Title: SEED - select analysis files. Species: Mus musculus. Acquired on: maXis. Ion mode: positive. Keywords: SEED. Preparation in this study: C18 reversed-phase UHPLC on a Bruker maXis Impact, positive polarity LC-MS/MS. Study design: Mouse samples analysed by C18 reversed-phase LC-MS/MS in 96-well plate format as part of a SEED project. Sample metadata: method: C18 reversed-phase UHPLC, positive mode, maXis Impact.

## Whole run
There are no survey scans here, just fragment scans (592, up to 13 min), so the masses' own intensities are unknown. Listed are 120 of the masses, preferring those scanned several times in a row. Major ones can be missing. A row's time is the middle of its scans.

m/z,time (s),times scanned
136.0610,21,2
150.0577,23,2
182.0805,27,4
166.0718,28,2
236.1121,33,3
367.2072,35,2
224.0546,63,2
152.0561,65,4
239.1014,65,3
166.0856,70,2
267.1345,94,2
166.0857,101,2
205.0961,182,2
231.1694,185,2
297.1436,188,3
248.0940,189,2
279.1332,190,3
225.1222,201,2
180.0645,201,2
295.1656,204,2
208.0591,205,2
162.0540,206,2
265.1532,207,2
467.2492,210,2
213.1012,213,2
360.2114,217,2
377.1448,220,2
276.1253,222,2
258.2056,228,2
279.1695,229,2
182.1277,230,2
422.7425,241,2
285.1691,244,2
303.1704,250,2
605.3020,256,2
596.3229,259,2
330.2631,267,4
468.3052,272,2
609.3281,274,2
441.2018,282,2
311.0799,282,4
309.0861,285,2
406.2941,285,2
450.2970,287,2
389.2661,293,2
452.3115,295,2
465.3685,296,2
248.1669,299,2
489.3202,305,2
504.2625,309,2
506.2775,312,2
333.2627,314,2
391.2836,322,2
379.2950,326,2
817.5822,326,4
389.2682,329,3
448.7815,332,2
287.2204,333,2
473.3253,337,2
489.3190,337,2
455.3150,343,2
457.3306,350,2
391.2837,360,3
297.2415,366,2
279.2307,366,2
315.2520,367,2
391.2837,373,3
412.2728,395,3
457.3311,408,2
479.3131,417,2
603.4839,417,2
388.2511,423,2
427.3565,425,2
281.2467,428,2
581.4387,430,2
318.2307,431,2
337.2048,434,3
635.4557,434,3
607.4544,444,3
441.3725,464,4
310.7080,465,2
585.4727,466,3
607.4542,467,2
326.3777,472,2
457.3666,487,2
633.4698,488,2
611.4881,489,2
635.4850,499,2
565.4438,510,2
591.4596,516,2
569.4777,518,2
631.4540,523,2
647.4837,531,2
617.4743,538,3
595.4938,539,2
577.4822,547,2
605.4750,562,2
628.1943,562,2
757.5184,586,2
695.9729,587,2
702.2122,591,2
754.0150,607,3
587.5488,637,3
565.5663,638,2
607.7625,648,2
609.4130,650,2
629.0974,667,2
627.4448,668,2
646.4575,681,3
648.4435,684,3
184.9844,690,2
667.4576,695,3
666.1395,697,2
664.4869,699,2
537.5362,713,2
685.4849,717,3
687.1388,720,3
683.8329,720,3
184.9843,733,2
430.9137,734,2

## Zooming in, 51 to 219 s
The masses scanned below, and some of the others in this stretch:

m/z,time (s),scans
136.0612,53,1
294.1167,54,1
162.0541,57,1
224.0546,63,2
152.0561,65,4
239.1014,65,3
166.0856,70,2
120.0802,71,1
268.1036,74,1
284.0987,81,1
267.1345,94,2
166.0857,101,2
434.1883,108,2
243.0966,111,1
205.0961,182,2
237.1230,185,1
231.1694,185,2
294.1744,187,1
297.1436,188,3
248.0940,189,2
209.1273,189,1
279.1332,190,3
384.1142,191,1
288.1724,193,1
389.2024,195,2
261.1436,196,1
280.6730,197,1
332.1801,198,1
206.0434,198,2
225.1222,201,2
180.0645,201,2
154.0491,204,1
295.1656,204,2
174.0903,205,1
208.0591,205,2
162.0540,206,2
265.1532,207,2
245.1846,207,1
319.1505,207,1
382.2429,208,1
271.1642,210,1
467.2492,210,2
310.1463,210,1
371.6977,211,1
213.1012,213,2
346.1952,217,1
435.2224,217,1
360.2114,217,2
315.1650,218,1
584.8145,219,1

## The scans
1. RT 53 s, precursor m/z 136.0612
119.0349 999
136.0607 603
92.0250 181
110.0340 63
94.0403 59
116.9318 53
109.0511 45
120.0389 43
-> The ion is C5H6N5+. Likely class: Imidazopyrimidines.
Peak assignments:
- 94.0403 C4H4N3+ (loss of CH2N2)
- 109.0511 C4H5N4+ (loss of HCN)
- 119.0349 C5H3N4+ (loss of NH3)
- 136.0607 precursor

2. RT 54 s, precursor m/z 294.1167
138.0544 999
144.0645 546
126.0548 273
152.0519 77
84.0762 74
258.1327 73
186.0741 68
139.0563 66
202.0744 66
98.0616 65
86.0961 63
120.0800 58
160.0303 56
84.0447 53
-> Likely N-Acetylmuramic Acid, CC(=O)NC1C(O)OC(CO)C(O)C1OC(C)C(=O)O or a close isomer (C11H19NO8, [M+H]+). Likely class: Organooxygen compounds.
Possible structures for C11H19NO8 [M+H]+ (probability):
- N-Acetylmuramic Acid, CC(=O)NC1C(O)OC(CO)C(O)C1OC(C)C(=O)O: 0.61
- something else: 0.39
Peak assignments:
- 84.0447 C4H6NO+
- 86.0961 C5H12N+
- 120.0800 C8H10N+
- 126.0548 C6H8NO2+
- 138.0544 C7H8NO2+
- 144.0645 C6H10NO3+

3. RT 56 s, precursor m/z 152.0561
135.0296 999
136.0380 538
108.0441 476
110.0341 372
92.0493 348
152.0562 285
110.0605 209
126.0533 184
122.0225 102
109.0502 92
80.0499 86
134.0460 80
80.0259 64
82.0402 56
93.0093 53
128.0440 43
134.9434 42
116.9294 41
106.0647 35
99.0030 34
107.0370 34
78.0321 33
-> The ion is C5H6N5O+.
Peak assignments:
- 82.0402 C3H4N3+ (loss of C2H2N2O)
- 110.0341 C4H4N3O+ (loss of CH2N2)
- 122.0225 C4H2N4O+•
- 126.0533 C4H6N4O+•
- 134.0460 C5H4N5+ (loss of H2O)
- 135.0296 C5H3N4O+ (loss of NH3)
- 136.0380 C5H4N4O+•
- 152.0562 precursor

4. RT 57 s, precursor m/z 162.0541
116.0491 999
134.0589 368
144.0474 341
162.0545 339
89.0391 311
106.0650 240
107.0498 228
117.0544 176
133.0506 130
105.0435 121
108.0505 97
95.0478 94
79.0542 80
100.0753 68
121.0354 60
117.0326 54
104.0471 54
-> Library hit: Jineol; C9H7NO2; [M+H]+; Oc1cnc2c(O)cccc2c1. Class: Organoheterocyclic compounds > Quinolines and derivatives.
Peak assignments:
- 79.0542 C6H7+ (loss of C3HNO2)
- 89.0391 C7H5+ (loss of C2H3NO2)
- 95.0478 C6H7O+ (loss of C3HNO)
- 106.0650 C7H8N+ (loss of C2O2)
- 116.0491 C8H6N+ (loss of CH2O2)
- 117.0326 C8H5O+ (loss of CH3NO)
- 134.0589 C8H8NO+ (loss of CO)
- 162.0545 precursor

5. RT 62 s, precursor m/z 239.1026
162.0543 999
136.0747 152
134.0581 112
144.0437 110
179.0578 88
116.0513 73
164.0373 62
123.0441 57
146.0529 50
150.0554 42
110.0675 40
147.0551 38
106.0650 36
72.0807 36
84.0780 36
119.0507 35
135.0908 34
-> Ranked ion formulas (unconfirmed): C11H15N2O4+ 0.44. By mass alone: 123.0441 C7H7O2+.

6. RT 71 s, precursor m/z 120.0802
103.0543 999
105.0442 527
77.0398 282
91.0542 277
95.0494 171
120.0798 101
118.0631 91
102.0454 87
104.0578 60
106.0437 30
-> The ion is C8H10N+. Possibly formed in the source.
Peak assignments:
- 91.0542 C7H7+ (loss of CH3N)
- 103.0543 C8H7+ (loss of NH3)
- 120.0798 precursor

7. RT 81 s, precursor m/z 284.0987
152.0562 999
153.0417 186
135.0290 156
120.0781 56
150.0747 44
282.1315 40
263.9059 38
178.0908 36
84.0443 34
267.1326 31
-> Ion C10H14N5O5+, likely [M+H]+ of C10H13N5O5; structure open. Likely class: Purine nucleosides.
Possible structures for C10H13N5O5 [M+H]+ (probability):
- Guanosine, Nc1nc2c(ncn2C2OC(CO)C(O)C2O)c(=O)[nH]1: 0.21
- something else: 0.79
Peak assignments:
- 152.0562 C5H6N5O+
- 153.0417 C7H7NO3+•

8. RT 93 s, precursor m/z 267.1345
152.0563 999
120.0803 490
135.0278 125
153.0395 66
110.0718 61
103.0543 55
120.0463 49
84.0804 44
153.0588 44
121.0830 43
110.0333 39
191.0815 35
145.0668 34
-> By mass alone: 120.0803 C8H10N+, 103.0543 C8H7+. Commonly read as 120.0803 (phenylalanine immonium), though other structures fit.

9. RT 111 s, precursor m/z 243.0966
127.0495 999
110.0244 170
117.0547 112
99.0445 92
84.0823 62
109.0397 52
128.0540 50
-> C10H14N2O5, seen as [M+H]+. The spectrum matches Thymidine, Cc1cn(C2CC(O)C(CO)O2)c(=O)[nH]c1=O (MSI level 2). Compound class: Pyrimidine nucleosides.
Peak assignments:
- 99.0445 C5H7O2+
- 109.0397 C5H5N2O+
- 117.0547 C5H9O3+ (*C1CC(O)C(CO)O1)
- 127.0495 C5H7N2O2+ (*n1cc(C)c(=O)[nH]c1=O)

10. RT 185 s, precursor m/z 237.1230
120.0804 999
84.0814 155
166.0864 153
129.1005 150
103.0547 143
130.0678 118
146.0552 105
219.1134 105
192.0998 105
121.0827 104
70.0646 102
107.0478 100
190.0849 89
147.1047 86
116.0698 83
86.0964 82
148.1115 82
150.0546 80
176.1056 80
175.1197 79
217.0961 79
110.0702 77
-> Ion C12H17N2O3+, likely [M+H]+ of C12H16N2O3; structure open. Likely class: Carboxylic acids and derivatives.
Possible structures for C12H16N2O3 [M+H]+ (probability):
- beta-Ala-Phe, NCCC(=O)NC(Cc1ccccc1)C(=O)O: 0.20
- Ala-phe, CC(N)C(=O)NC(Cc1ccccc1)C(=O)O: 0.07
- something else: 0.73
Peak assignments:
- 70.0646 C4H8N+
- 84.0814 C5H10N+
- 86.0964 C5H12N+
- 103.0547 C8H7+
- 107.0478 C7H7O+
- 116.0698 C5H10NO2+
- 120.0804 C8H10N+
- 148.1115 C10H14N+ (loss of C2H3NO3)
- 150.0546 C8H8NO2+ (loss of C4H9NO)
- 166.0864 C9H12NO2+ (loss of C3H5NO)
- 176.1056 C11H14NO+ (loss of CH3NO2)
- 190.0849 C11H12NO2+ (loss of CH5NO)

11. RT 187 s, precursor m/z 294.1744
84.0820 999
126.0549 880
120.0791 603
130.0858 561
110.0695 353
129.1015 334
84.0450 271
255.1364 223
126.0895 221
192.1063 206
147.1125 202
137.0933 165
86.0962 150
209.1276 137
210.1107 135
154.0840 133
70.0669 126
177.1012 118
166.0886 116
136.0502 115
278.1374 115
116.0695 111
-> By mass alone: 130.0858 C6H12NO2+, 86.0962 C5H12N+.

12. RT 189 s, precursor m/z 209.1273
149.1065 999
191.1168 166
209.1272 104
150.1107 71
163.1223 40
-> The ion is C11H17N2O2+.
Peak assignments:
- 149.1065 C9H13N2+ (loss of C2H4O2)
- 163.1223 C10H15N2+ (loss of CH2O2)
- 191.1168 C11H15N2O+ (loss of H2O)
- 209.1272 precursor

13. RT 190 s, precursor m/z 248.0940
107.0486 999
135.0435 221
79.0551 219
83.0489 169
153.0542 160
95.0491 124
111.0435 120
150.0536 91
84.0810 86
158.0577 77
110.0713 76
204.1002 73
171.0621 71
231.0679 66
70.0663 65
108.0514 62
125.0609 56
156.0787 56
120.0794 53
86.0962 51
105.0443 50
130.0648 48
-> Ion formula probably C10H18NO4S+.
Peak assignments:
- 83.0489 C5H7O+
- 95.0491 C6H7O+
- 107.0486 C7H7O+
- 111.0435 C6H7O2+
- 135.0435 C8H7O2+
- 150.0536 C8H8NO2+
- 153.0542 C8H9O3+
- 231.0679 C10H15O4S+ (loss of NH3)

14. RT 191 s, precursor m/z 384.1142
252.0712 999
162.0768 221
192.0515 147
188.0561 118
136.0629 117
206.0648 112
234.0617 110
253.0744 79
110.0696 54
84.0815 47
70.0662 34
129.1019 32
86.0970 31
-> [M+H]+ of C14H17N5O8. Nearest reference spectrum S-N6-succinyladenosine, O=C(O)CC(Nc1ncnc2c1ncn2C1OC(CO)C(O)C1O)C(=O)O; the fit is partial, so an isomer is as likely. (Nucleosides, nucleotides, and analogues > Purine nucleosides).
Peak assignments:
- 136.0629 C7H8N2O+•
- 162.0768 C7H8N5+
- 188.0561 C8H6N5O+
- 192.0515 C7H6N5O2+
- 206.0648 C7H12NO6+
- 234.0617 C9H8N5O3+
- 252.0712 C9H10N5O4+

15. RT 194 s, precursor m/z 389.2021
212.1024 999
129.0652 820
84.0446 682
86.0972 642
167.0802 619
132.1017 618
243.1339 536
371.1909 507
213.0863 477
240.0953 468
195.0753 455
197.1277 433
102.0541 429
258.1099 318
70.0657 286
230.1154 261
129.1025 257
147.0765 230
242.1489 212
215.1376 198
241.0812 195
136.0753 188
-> Tentatively Glu-Gln-Leu, CC(C)CC(NC(=O)C(CCC(N)=O)NC(=O)C(N)CCC(=O)O)C(=O)O or a related isomer (C16H28N4O7, [M+H]+).
Possible structures for C16H28N4O7 [M+H]+ (probability):
- Glu-Gln-Leu, CC(C)CC(NC(=O)C(CCC(N)=O)NC(=O)C(N)CCC(=O)O)C(=O)O: 0.19
- Gln-Glu-Ile, CCC(C)C(NC(=O)C(CCC(=O)O)NC(=O)C(N)CCC(N)=O)C(=O)O: 0.06
- Gln-Glu-Leu, CC(C)CC(NC(=O)C(CCC(=O)O)NC(=O)C(N)CCC(N)=O)C(=O)O: 0.05
- Glu-Gln-Ile, CCC(C)C(NC(=O)C(CCC(N)=O)NC(=O)C(N)CCC(=O)O)C(=O)O: 0.04
- something else: 0.66
Peak assignments:
- 70.0657 C4H8N+
- 84.0446 C4H6NO+
- 102.0541 C4H8NO2+
- 129.0652 C5H9N2O2+
- 129.1025 C6H13N2O+
- 132.1017 C6H14NO2+
- 136.0753 C8H10NO+
- 147.0765 C5H11N2O3+
- 167.0802 C8H11N2O2+
- 195.0753 C9H11N2O3+
- 197.1277 C10H17N2O2+
- 212.1024 C9H14N3O3+
- 213.0863 C9H13N2O4+
- 215.1376 C10H19N2O3+
- 230.1154 C14H16NO2+
- 241.0812 C10H13N2O5+
- 242.1489 C11H20N3O3+
- 243.1339 C11H19N2O4+
- 371.1909 C16H27N4O6+ (loss of H2O)

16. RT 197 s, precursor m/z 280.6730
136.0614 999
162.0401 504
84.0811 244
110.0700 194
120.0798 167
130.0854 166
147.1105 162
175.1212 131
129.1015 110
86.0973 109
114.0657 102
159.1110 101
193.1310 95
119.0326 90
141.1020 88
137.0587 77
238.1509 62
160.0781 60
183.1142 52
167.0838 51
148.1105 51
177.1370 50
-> Not annotated.

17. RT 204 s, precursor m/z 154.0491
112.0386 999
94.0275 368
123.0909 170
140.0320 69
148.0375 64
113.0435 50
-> Ion C7H8NO3+, likely [M+H]+ of C7H7NO3; structure open.
Peak assignments:
- 94.0275 C5H4NO+ (loss of C2H4O2)
- 112.0386 C5H6NO2+ (loss of C2H2O)

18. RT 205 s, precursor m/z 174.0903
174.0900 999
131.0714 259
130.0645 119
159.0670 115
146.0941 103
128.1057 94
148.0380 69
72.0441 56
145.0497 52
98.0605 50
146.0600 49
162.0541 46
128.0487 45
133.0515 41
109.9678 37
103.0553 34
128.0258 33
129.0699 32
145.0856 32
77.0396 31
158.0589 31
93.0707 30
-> Ion C11H12NO+, likely [M+H]+ of C11H11NO; structure open.
Peak assignments:
- 72.0441 C3H6NO+
- 98.0605 C5H8NO+ (loss of C6H4)
- 128.0487 C9H6N+ (loss of C2H6O)
- 129.0699 C10H9+ (loss of CH3NO)
- 130.0645 C9H8N+ (loss of C2H4O)
- 131.0714 C9H9N+•
- 133.0515 C8H7NO+•
- 146.0600 C9H8NO+ (loss of C2H4)
- 158.0589 C10H8NO+ (loss of CH4)
- 159.0670 C10H9NO+•
- 174.0900 precursor

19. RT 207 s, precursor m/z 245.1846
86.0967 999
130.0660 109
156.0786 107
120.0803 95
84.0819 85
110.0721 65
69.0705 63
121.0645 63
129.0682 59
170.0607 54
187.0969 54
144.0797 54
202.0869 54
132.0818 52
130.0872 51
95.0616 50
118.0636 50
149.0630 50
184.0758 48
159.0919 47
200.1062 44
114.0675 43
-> Ion C12H25N2O3+, likely [M+H]+ of C12H24N2O3; structure open. Likely class: Carboxylic acids and derivatives.
Possible structures for C12H24N2O3 [M+H]+ (probability):
- Leucylleucine, CC(C)CC(N)C(=O)NC(CC(C)C)C(=O)O: 0.07
- H-Leu-Ile-OH, CCC(C)C(NC(=O)C(N)CC(C)C)C(=O)O: 0.04
- something else: 0.89
Peak assignments:
- 69.0705 C5H9+
- 86.0967 C5H12N+
- 118.0636 C8H8N+
- 120.0803 C8H10N+
- 121.0645 C8H9O+

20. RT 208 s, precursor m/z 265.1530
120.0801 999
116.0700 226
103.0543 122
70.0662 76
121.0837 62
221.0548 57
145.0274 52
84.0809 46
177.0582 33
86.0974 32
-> Ion C14H21N2O3+, likely [M+H]+ of C14H20N2O3; structure open. Likely class: Carboxylic acids and derivatives.
Peak assignments:
- 84.0809 C5H10N+
- 103.0543 C8H7+
- 116.0700 C5H10NO2+
- 120.0801 C8H10N+
- 145.0274 C9H5O2+

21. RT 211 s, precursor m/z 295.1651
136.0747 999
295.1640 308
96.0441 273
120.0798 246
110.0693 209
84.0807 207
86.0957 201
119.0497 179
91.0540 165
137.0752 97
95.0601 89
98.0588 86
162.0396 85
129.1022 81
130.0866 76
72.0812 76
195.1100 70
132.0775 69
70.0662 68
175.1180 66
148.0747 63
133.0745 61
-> Tentative: H-Tyr-Ile-OH (C15H22N2O4, [M+H]+), CCC(C)C(NC(=O)C(N)Cc1ccc(O)cc1)C(=O)O, or a close isomer. Class: Organic acids and derivatives / Carboxylic acids and derivatives.
Peak assignments:
- 72.0812 C4H10N+
- 84.0807 C5H10N+
- 86.0957 C5H12N+
- 91.0540 C7H7+
- 95.0601 C5H7N2+
- 96.0441 C5H6NO+
- 98.0588 C5H8NO+
- 120.0798 C8H10N+
- 129.1022 C6H13N2O+
- 133.0745 C8H9N2+
- 136.0747 C8H10NO+
- 295.1640 precursor

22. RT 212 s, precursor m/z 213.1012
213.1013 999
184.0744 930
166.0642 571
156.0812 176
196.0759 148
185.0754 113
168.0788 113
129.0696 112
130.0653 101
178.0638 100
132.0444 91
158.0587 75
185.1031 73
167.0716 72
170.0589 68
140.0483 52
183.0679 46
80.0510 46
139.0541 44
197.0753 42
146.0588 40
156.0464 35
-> Ion C13H13N2O+; neutral C13H12N2O, RDBE 9; structure open.
Peak assignments:
- 129.0696 C10H9+ (loss of C3H4N2O)
- 130.0653 C9H8N+ (loss of C4H5NO)
- 132.0444 C8H6NO+ (loss of C5H7N)
- 139.0541 C11H7+ (loss of C2H6N2O)
- 140.0483 C10H6N+ (loss of C3H7NO)
- 146.0588 C9H8NO+ (loss of C4H5N)
- 158.0587 C10H8NO+ (loss of C3H5N)
- 166.0642 C12H8N+ (loss of CH5NO)
- 170.0589 C11H8NO+ (loss of C2H5N)
- 178.0638 C13H8N+ (loss of H2O + NH3)
- 213.1013 precursor

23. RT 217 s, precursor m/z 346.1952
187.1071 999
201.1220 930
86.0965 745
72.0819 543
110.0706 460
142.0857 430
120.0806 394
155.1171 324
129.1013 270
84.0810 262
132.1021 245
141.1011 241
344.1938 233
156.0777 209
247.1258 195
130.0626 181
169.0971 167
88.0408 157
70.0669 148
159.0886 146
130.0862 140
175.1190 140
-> Ion C15H28N3O6+, likely [M+H]+ of C15H27N3O6; structure open.
Peak assignments:
- 84.0810 C5H10N+
- 86.0965 C5H12N+
- 110.0706 C5H8N3+
- 120.0806 C8H10N+
- 129.1013 C6H13N2O+
- 130.0862 C6H12NO2+
- 132.1021 C6H14NO2+
- 141.1011 C7H13N2O+
- 142.0857 C7H12NO2+
- 155.1171 C8H15N2O+
- 169.0971 C8H13N2O2+
- 187.1071 C8H15N2O3+
- 201.1220 C9H17N2O3+

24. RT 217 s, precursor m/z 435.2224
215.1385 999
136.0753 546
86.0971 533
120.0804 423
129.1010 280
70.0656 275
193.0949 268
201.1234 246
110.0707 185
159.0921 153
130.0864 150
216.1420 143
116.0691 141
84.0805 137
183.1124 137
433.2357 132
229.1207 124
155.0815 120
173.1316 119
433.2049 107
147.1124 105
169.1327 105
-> By mass alone: 173.1316 C13H17+, 136.0753 C8H10NO+, 130.0864 C6H12NO2+, 120.0804 C8H10N+, 110.0707 C5H8N3+, 84.0805 C5H10N+, 70.0656 C4H8N+. Commonly read as 136.0753 (tyrosine immonium), 120.0804 (phenylalanine immonium), 110.0707 (histidine immonium), though other structures fit.

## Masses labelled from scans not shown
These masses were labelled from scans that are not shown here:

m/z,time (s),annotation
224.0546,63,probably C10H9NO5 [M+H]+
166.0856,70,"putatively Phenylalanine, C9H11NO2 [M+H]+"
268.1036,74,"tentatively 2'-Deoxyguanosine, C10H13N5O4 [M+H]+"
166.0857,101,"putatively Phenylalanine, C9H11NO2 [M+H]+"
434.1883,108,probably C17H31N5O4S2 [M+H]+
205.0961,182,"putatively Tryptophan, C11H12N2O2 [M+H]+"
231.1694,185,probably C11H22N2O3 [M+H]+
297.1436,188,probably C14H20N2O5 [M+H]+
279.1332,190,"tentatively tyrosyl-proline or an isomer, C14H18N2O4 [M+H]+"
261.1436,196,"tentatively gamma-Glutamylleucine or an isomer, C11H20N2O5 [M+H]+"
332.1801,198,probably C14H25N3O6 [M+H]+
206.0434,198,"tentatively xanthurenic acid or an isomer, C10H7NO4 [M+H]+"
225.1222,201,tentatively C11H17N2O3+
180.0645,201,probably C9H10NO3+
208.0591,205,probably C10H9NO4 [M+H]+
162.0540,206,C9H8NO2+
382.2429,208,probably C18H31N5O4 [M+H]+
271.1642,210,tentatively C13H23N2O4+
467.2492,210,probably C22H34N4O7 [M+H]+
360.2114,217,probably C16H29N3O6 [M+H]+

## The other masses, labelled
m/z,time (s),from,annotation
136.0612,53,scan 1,C5H6N5+
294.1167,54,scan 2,"likely N-Acetylmuramic Acid or an isomer, C11H19NO8 [M+H]+"
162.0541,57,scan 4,"putatively Jineol, C9H7NO2 [M+H]+"
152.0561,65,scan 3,C5H6N5O+
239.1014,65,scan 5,unlabelled
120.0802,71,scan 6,C8H10N+
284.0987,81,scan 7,probably C10H13N5O5 [M+H]+
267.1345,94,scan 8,unlabelled
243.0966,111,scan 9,"putatively Thymidine, C10H14N2O5 [M+H]+"
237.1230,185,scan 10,probably C12H16N2O3 [M+H]+
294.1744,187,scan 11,unlabelled
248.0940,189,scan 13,tentatively C10H18NO4S+
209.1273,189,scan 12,C11H17N2O2+
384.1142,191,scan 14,"tentatively S-N6-succinyladenosine or an isomer, C14H17N5O8 [M+H]+"
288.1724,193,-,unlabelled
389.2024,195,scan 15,"tentatively Glu-Gln-Leu or an isomer, C16H28N4O7 [M+H]+"
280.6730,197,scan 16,unlabelled
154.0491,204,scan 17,probably C7H7NO3 [M+H]+
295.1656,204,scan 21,"tentatively H-Tyr-Ile-OH or an isomer, C15H22N2O4 [M+H]+"
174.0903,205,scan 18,probably C11H11NO [M+H]+
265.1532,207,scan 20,probably C14H20N2O3 [M+H]+
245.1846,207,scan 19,probably C12H24N2O3 [M+H]+
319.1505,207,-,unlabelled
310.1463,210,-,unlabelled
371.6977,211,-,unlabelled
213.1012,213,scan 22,C13H13N2O+
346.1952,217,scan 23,probably C15H27N3O6 [M+H]+
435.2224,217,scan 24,unlabelled
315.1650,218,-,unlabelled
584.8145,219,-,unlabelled